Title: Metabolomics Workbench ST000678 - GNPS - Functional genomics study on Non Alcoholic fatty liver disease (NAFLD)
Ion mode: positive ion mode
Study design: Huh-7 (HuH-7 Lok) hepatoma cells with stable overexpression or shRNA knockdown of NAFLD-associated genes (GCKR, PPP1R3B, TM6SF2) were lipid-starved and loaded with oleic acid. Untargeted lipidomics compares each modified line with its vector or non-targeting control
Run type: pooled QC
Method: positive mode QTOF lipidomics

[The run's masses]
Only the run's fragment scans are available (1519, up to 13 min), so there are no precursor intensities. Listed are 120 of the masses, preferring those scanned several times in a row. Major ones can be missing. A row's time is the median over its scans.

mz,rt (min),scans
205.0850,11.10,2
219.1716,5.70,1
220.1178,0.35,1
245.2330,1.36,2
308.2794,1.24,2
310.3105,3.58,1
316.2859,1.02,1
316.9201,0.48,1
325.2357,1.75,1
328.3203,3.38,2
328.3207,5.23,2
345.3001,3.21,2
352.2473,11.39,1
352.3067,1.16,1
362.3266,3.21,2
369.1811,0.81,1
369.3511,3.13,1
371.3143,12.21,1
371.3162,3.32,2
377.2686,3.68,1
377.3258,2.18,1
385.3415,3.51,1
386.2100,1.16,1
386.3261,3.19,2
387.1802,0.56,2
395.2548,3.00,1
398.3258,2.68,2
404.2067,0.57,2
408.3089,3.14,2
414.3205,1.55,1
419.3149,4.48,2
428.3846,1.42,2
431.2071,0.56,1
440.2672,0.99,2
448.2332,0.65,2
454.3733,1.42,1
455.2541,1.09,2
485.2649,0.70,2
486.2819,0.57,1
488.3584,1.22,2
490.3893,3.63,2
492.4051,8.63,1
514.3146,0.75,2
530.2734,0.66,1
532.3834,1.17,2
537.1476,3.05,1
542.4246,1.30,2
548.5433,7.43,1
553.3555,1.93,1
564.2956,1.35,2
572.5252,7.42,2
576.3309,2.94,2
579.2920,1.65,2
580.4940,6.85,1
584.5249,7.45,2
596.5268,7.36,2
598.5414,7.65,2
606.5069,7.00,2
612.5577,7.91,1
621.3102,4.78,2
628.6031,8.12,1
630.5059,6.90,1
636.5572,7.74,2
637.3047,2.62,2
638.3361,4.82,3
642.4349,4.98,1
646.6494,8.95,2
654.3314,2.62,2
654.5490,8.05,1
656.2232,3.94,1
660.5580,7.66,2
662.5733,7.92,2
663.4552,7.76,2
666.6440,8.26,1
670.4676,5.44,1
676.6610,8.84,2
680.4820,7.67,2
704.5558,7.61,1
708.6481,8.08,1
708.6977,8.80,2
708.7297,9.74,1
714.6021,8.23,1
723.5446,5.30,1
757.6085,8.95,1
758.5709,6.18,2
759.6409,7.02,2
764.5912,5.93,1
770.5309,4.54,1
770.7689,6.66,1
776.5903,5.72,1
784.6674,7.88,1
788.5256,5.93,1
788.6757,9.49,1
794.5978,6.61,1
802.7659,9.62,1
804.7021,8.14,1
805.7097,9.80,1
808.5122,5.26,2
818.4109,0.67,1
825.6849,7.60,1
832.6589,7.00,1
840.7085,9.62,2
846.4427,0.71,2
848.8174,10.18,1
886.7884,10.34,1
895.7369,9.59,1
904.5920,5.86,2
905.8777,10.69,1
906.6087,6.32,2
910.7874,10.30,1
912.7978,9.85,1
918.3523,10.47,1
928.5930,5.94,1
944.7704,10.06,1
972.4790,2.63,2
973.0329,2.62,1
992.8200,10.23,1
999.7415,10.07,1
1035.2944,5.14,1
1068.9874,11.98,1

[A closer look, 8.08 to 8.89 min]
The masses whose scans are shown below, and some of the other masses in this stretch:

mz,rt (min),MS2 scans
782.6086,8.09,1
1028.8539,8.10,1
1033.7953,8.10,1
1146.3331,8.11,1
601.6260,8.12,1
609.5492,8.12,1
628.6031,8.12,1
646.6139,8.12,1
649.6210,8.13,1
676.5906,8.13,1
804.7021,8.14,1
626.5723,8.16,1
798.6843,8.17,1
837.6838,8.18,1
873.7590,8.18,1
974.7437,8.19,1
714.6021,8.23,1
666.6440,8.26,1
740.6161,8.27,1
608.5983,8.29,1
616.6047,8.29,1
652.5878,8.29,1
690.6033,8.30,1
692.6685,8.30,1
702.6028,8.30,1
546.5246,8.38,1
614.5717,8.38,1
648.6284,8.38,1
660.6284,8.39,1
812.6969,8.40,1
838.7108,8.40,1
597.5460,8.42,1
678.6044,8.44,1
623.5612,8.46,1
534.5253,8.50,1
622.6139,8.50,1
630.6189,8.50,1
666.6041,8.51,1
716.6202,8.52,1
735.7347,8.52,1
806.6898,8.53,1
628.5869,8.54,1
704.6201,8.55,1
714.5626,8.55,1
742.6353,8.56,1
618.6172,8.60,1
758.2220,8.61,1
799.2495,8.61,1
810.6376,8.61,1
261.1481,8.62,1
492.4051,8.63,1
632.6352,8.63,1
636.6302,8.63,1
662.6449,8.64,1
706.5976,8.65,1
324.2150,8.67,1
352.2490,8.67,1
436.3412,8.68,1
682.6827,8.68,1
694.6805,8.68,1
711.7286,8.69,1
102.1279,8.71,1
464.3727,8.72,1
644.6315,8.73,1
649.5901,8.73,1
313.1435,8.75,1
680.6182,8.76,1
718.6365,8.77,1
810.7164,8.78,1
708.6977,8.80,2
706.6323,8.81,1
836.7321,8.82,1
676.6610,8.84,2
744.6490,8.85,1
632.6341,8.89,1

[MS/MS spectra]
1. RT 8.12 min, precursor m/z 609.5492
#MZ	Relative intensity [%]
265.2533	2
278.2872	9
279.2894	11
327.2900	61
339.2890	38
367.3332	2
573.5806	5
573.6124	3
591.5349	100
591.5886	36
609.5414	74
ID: Ion C38H73O5+, likely [M+H]+ of C38H72O5; structure open. Estimated probability 1.00. Class: Glycerolipids.
Peaks: 327.2900 C20H39O3+; 339.2890 C21H39O3+; 591.5349 C38H71O4+; 609.5414 C38H73O5+ precursor

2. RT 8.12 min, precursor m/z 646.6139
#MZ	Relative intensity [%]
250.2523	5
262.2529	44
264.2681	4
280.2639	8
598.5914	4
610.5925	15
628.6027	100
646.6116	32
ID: Ion C42H80NO3+, likely [M+H]+ of C42H79NO3; structure open. Estimated probability 0.99. Class: Sphingolipids.
Peaks: 250.2523 C17H32N+; 262.2529 C18H32N+; 280.2639 C18H34NO+; 610.5925 C42H76NO+; 628.6027 C42H78NO2+; 646.6116 C42H80NO3+ precursor

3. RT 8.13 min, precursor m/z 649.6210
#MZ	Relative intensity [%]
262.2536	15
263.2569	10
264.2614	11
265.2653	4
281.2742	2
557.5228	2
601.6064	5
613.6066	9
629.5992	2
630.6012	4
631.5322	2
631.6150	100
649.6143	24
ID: Ranked ion formulas (unconfirmed): C41H81N2O3+ 0.15.

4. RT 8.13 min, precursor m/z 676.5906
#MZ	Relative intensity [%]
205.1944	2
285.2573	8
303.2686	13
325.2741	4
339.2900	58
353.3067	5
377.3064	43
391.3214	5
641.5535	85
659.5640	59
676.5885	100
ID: Fragments are those of a diacylglycerol. Mass fits DG 18:1_21:3, C42H74O5, as [M+NH4]+. Chain lengths come from the fragments; sn-positions and double-bond positions are open.
Peaks: 285.2573 C21H33+; 303.2686 C21H35O+; 325.2741 C20H37O3+; 339.2900 C21H39O3+; 353.3067 C22H41O3+; 377.3064 C24H41O3+; 391.3214 C25H43O3+; 641.5535 C42H73O4+; 659.5640 C42H75O5+; 676.5885 C42H78NO5+ precursor

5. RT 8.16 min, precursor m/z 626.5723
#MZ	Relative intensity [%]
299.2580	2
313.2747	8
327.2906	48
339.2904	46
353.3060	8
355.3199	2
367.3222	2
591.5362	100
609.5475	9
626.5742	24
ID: Appears at about the same time as scan 1, and the two masses fit one molecule, C38H72O5, as [M+H]+ there and [M+NH4]+ here. Fragments are those of a diacylglycerol. Mass fits DG 17:0_18:1, C38H72O5, as [M+NH4]+.
Peaks: 313.2747 C19H37O3+; 327.2906 C20H39O3+; 339.2904 C21H39O3+; 353.3060 C22H41O3+; 591.5362 C38H71O4+; 609.5475 C38H73O5+; 626.5742 C38H76NO5+ precursor

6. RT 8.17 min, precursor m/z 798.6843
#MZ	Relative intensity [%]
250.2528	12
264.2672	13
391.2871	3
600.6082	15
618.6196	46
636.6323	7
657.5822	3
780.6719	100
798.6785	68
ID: Ion C47H92NO8+, likely [M+H]+ of C47H91NO8; structure open. Estimated probability 1.00. Class: Sphingolipids.
Peaks: 250.2528 C17H32N+; 264.2672 C18H34N+; 600.6082 C41H78NO+; 618.6196 C41H80NO2+; 636.6323 C41H82NO3+; 780.6719 C47H90NO7+; 798.6785 C47H92NO8+ precursor

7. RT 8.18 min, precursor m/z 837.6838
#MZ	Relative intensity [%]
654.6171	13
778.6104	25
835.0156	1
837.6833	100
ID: [M+Na]+ of SM 42:1;O2, C47H95N2O6P. Estimated probability 0.94.
Peaks: 778.6104 C44H86NNaO6P+; 837.6833 C47H95N2NaO6P+ precursor

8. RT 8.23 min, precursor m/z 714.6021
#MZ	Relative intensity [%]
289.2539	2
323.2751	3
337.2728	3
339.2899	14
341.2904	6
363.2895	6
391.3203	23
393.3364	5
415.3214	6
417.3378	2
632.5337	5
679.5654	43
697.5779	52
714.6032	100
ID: Fragments are those of a diacylglycerol. Mass fits DG 42:6, C45H76O5, as [M+NH4]+. Sum composition; the individual chains are not resolved.
Peaks: 323.2751 C24H35+; 337.2728 C21H37O3+; 339.2899 C21H39O3+; 363.2895 C23H39O3+; 391.3203 C25H43O3+; 393.3364 C25H45O3+; 415.3214 C27H43O3+; 417.3378 C27H45O3+; 679.5654 C45H75O4+; 697.5779 C45H77O5+; 714.6032 C45H80NO5+ precursor

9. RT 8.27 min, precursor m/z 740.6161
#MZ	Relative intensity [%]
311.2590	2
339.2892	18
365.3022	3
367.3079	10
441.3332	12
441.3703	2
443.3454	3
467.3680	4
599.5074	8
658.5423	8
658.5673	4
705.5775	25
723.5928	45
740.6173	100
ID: Tentative composition C47H82NO5+. A better scan would help confirm this. Estimated probability 0.85.
Peaks: 311.2590 C19H35O3+; 339.2892 C21H39O3+; 365.3022 C23H41O3+; 441.3332 C29H45O3+; 441.3703 C30H49O2+; 599.5074 C39H67O4+; 658.5423 C41H72NO5+; 705.5775 C47H77O4+; 723.5928 C47H79O5+; 740.6173 C47H82NO5+ precursor

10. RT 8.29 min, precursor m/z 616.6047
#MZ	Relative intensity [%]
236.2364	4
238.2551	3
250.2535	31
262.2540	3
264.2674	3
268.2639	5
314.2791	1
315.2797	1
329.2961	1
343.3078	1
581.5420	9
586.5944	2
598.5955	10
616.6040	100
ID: Ion C41H78NO2+, likely [M+H-H2O]+ of C41H79NO3; structure open. Estimated probability 0.97. Class: Sphingolipids.
Peaks: 236.2364 C16H30N+; 250.2535 C17H32N+; 262.2540 C18H32N+; 264.2674 C18H34N+; 268.2639 C17H34NO+; 586.5944 C40H76NO+; 598.5955 C41H76NO+; 616.6040 C41H78NO2+ precursor

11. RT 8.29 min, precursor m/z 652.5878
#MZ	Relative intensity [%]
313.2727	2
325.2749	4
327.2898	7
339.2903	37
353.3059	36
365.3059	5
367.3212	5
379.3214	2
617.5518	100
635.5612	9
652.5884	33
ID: The fragments point to diacylglycerol: DG 18:1_19:1, C40H74O5, [M+NH4]+. Chain lengths come from the fragments; sn-positions and double-bond positions are open.
Peaks: 327.2898 C20H39O3+; 339.2903 C21H39O3+; 353.3059 C22H41O3+; 365.3059 C23H41O3+; 367.3212 C23H43O3+; 617.5518 C40H73O4+; 635.5612 C40H75O5+; 652.5884 C40H78NO5+ precursor

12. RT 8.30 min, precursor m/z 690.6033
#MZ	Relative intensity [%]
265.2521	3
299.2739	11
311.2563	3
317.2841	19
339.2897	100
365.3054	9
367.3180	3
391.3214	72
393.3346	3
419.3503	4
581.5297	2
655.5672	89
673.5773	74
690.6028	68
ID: [M+NH4]+ of DG 18:1_22:3, C43H76O5 (rule-based lipid annotation). Double-bond positions are not determined.
Peaks: 299.2739 C22H35+; 317.2841 C22H37O+; 339.2897 C21H39O3+; 365.3054 C23H41O3+; 391.3214 C25H43O3+; 655.5672 C43H75O4+; 673.5773 C43H77O5+; 690.6028 C43H80NO5+ precursor

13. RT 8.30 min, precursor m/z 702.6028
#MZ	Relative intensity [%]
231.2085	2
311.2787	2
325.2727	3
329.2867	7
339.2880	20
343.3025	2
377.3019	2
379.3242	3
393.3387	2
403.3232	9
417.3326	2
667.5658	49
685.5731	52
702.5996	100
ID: [M+NH4]+ of DG 18:1_23:4, C44H76O5 (rule-based lipid annotation). Double-bond positions are not determined.
Peaks: 325.2727 C20H37O3+; 339.2880 C21H39O3+; 377.3019 C24H41O3+; 403.3232 C26H43O3+; 667.5658 C44H75O4+; 685.5731 C44H77O5+; 702.5996 C44H80NO5+ precursor

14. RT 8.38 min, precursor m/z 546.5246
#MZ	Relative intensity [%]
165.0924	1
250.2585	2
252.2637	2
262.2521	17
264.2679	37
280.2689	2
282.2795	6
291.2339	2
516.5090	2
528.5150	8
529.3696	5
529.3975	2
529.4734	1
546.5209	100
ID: Cer 36:2;O2, C36H69NO3, [M+H-H2O]+; ceramide by its class-specific fragments.
Peaks: 262.2521 C18H32N+; 264.2679 C18H34N+; 282.2795 C18H36NO+; 291.2339 C19H31O2+; 528.5150 C36H66NO+; 546.5209 C36H68NO2+ precursor

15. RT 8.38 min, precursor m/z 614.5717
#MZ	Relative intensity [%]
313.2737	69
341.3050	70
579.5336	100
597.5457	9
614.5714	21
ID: diacylglycerol; DG 16:0_18:0; C37H72O5; [M+NH4]+.
Peaks: 313.2737 C19H37O3+; 341.3050 C21H41O3+; 579.5336 C37H71O4+; 597.5457 C37H73O5+; 614.5714 C37H76NO5+ precursor

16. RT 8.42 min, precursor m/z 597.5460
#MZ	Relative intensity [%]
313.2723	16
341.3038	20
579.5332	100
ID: Comes out with scan 15, and together they fit one molecule, C37H72O5, as [M+NH4]+ there and [M+H]+ here. That would make the ion C37H73O5+.
Peaks: 313.2723 C19H37O3+; 341.3038 C21H41O3+; 579.5332 C37H71O4+

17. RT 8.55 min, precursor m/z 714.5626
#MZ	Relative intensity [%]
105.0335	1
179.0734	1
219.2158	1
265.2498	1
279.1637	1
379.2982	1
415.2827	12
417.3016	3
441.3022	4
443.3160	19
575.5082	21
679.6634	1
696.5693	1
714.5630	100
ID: Ranked ion formulas (unconfirmed): C44H76NO6+ 0.10.

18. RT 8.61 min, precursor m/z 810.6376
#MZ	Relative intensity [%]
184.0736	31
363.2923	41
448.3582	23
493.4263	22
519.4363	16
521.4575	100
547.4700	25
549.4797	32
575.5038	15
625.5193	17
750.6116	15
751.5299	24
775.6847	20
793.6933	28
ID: Neutral losses: C2H4O2 to 750.6116.

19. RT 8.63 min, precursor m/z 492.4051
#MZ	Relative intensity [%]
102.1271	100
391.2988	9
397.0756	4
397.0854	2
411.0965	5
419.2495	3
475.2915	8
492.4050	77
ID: Tentative composition C30H54NO4+. A better scan would help confirm this. Estimated probability 0.72.
Peaks: 102.1271 C6H16N+; 492.4050 C30H54NO4+ precursor

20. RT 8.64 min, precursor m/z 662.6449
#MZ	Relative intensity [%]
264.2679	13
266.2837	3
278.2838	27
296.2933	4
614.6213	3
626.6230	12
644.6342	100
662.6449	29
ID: A weak lead: Cer 43:2;O2, C43H83NO3, [M+H]+. Estimated probability 0.59.
Peaks: 264.2679 C18H34N+; 278.2838 C19H36N+; 296.2933 C19H38NO+; 626.6230 C43H80NO+; 644.6342 C43H82NO2+; 662.6449 C43H84NO3+ precursor

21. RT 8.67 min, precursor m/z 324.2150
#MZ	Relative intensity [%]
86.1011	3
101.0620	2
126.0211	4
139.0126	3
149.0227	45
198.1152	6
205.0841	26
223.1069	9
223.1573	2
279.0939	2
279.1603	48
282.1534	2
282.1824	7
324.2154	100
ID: Ranked ion formulas (unconfirmed): C18H30NO4+ 0.17.

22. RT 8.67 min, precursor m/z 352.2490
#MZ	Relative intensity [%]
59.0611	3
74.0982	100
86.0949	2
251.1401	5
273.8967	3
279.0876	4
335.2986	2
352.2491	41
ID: Tentative composition C20H34NO4+. A better scan would help confirm this.

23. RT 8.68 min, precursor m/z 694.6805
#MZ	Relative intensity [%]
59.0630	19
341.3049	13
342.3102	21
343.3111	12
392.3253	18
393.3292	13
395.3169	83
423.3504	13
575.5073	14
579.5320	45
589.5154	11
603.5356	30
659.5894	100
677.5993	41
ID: Likely inorganic or metal-containing ion. A better scan would help confirm this. Estimated probability 0.77.

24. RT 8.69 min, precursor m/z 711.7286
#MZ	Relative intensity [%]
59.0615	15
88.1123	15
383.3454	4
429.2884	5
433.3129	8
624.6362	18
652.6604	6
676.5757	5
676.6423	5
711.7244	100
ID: Small ions: 88.1123 C5H14N+, 59.0615 C2H7N2+.

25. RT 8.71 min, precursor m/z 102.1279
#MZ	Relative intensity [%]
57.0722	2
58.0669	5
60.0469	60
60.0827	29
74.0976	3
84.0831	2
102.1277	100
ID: Tentative composition C6H16N+.

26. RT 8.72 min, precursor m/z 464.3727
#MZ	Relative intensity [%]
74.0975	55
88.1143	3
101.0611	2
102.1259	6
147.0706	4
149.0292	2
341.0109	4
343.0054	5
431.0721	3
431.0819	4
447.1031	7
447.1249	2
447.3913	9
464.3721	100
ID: Tentative composition C28H50NO4+. Estimated probability 0.75. Class: Steroids and steroid derivatives. A better scan would help confirm this.
Peaks: 74.0975 C4H12N+; 464.3721 C28H50NO4+ precursor

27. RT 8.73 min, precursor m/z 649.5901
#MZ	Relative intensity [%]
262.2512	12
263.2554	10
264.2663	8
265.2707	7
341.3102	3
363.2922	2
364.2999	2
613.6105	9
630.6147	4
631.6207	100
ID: Ion formula C43H78NaO2+; adduct and structure open. This ion alone may not settle the call. Some main peaks are unassigned, so the spectrum may be mixed.

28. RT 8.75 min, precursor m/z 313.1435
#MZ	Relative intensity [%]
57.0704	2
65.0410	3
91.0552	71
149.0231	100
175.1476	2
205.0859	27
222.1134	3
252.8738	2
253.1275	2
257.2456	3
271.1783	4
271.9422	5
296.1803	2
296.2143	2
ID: [M+H]+ of C19H20O4; probably Benzyl butyl phthalate, CCCCOC(=O)c1ccccc1C(=O)OCc1ccccc1 or a near isomer. Estimated probability 0.80. Class: Benzene and substituted derivatives.
Candidates for C19H20O4 [M+H]+, with the chance of each: Benzyl butyl phthalate, CCCCOC(=O)c1ccccc1C(=O)OCc1ccccc1: 0.44; not listed: 0.56
Peaks: 91.0552 C7H7+; 149.0231 C8H5O3+; 205.0859 C12H13O3+

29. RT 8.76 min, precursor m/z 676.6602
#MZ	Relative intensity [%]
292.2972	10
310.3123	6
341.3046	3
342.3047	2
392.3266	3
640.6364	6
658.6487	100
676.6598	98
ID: A weak lead: Cer 44:2;O2, C44H85NO3, [M+H]+. Estimated probability 0.97.
Peaks: 310.3123 C20H40NO+; 640.6364 C44H82NO+; 658.6487 C44H84NO2+; 676.6598 C44H86NO3+ precursor

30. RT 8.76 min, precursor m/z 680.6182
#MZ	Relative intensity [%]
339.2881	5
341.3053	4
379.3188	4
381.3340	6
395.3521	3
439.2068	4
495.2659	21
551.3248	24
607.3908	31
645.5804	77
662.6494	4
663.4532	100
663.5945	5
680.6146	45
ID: Tentative composition C42H82NO5+. Some main peaks are unassigned, so the spectrum may be mixed.

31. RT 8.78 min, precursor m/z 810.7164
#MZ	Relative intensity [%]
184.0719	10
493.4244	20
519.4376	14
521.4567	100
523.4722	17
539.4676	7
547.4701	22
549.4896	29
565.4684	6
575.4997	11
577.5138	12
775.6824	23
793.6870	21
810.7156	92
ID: Tentative composition C49H96NO7+.
Peaks: 493.4244 C31H57O4+; 521.4567 C33H61O4+; 523.4722 C33H63O4+; 539.4676 C33H63O5+; 549.4896 C35H65O4+; 775.6824 C49H91O6+; 793.6870 C49H93O7+; 810.7156 C49H96NO7+ precursor

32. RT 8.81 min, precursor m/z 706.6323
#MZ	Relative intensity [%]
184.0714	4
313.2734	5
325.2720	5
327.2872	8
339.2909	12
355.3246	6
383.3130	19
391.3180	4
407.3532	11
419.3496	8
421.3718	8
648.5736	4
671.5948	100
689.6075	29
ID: Tentative composition C42H85NNaO5+. This ion alone may not settle the call. Estimated probability 0.83.
Peaks: 313.2734 C19H37O3+; 327.2872 C20H39O3+; 339.2909 C21H39O3+; 391.3180 C23H44NaO3+; 419.3496 C25H48NaO3+; 689.6075 C42H82NaO5+

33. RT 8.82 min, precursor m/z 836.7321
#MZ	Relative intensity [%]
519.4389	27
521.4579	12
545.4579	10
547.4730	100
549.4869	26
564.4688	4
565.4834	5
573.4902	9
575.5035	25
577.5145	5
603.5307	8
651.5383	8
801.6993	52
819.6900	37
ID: Tentative composition C51H98NO7+.
Peaks: 519.4389 C33H59O4+; 521.4579 C33H61O4+; 547.4730 C35H63O4+; 549.4869 C35H65O4+; 565.4834 C35H65O5+; 575.5035 C37H67O4+; 577.5145 C37H69O4+; 603.5307 C39H71O4+; 801.6993 C51H93O6+

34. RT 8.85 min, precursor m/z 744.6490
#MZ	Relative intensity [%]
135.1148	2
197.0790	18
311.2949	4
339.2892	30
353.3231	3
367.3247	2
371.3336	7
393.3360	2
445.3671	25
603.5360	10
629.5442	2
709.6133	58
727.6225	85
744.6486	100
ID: Tentative composition C47H86NO5+.
Peaks: 311.2949 C20H39O2+; 339.2892 C21H39O3+; 445.3671 C29H49O3+; 603.5360 C39H71O4+; 709.6133 C47H81O4+; 727.6225 C47H83O5+; 744.6486 C47H86NO5+ precursor

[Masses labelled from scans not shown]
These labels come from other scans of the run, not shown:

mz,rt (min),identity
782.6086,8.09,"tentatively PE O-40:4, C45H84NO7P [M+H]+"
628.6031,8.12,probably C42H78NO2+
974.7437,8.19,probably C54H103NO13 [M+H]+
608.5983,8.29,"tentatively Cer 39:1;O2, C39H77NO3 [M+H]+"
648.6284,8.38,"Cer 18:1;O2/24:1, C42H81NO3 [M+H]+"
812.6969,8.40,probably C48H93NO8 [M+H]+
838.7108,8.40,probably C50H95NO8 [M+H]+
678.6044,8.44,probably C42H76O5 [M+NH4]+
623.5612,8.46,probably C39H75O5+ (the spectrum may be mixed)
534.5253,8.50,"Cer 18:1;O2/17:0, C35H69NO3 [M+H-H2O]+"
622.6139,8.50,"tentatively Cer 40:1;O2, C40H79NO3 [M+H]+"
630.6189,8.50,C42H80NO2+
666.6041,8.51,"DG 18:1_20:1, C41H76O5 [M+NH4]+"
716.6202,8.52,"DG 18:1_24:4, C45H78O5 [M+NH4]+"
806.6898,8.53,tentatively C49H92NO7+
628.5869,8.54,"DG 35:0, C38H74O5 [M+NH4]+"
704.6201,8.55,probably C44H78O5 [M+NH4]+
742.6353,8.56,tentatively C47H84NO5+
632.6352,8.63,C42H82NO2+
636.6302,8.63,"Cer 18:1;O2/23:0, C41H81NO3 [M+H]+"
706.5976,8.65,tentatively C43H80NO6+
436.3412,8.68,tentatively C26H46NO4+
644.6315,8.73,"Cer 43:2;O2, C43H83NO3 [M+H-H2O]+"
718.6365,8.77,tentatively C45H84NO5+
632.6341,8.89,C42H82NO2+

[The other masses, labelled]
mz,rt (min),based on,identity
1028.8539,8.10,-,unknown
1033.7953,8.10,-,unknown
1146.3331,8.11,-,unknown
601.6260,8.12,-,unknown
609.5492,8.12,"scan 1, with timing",probably [M+H]+ of the molecule that gives 626.5723 (DG 17:0_18:1)
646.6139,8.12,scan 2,probably C42H79NO3 [M+H]+
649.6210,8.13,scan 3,unknown
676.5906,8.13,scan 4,"DG 18:1_21:3, C42H74O5 [M+NH4]+"
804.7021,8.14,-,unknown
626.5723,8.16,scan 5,"DG 17:0_18:1, C38H72O5 [M+NH4]+"
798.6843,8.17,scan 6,probably C47H91NO8 [M+H]+
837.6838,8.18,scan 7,"SM 42:1;O2, C47H95N2O6P [M+Na]+"
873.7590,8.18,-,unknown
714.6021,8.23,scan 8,"DG 42:6, C45H76O5 [M+NH4]+"
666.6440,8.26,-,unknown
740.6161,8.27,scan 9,tentatively C47H82NO5+
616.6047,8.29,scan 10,probably C41H79NO3 [M+H-H2O]+
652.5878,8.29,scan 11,"DG 18:1_19:1, C40H74O5 [M+NH4]+"
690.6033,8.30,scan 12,"DG 18:1_22:3, C43H76O5 [M+NH4]+"
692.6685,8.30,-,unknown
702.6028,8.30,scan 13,"DG 18:1_23:4, C44H76O5 [M+NH4]+"
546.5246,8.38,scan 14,"Cer 36:2;O2, C36H69NO3 [M+H-H2O]+"
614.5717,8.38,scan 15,"DG 16:0_18:0, C37H72O5 [M+NH4]+"
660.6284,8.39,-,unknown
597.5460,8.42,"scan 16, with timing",probably [M+H]+ of the molecule that gives 614.5717 (DG 16:0_18:0)
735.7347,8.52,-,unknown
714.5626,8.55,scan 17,unknown
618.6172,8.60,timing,probably [M+H-H2O]+ of the molecule that gives 636.6302 (Cer 18:1;O2/23:0)
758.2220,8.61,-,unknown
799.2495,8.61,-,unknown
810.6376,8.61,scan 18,unknown
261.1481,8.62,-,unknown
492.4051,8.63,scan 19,tentatively C30H54NO4+
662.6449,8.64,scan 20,"tentatively Cer 43:2;O2, C43H83NO3 [M+H]+"
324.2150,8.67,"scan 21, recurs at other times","unknown (perhaps background, or a peak's tail)"
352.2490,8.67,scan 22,tentatively C20H34NO4+
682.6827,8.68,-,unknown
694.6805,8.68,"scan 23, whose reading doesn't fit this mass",unknown
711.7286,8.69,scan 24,unknown
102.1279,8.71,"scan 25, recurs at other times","tentatively C6H16N+ (perhaps background, or a peak's tail)"
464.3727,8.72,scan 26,tentatively C28H50NO4+
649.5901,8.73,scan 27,probably C43H78NaO2+ (the spectrum may be mixed)
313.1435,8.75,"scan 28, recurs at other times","likely Benzyl butyl phthalate or an isomer, C19H20O4 [M+H]+, usually a lab contaminant (perhaps background, or a peak's tail)"
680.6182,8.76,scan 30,tentatively C42H82NO5+ (the spectrum may be mixed)
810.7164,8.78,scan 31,tentatively C49H96NO7+
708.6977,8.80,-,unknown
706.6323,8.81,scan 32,tentatively C42H85NNaO5+
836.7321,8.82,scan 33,tentatively C51H98NO7+
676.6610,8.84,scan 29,"tentatively Cer 44:2;O2, C44H85NO3 [M+H]+"
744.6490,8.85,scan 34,tentatively C47H86NO5+

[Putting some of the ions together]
- At 8.16 min, 2 masses probably come from one molecule, DG 17:0_18:1 (C38H72O5): 626.5723 [M+NH4]+ and 609.5492 [M+H]+.
- At 8.38 min, 2 masses probably come from one molecule, DG 16:0_18:0 (C37H72O5): 614.5717 [M+NH4]+ and 597.5460 [M+H]+.
- At 8.63 min, 2 masses probably come from one molecule, Cer 18:1;O2/23:0 (C41H81NO3): 636.6302 [M+H]+ and 618.6172 [M+H-H2O]+.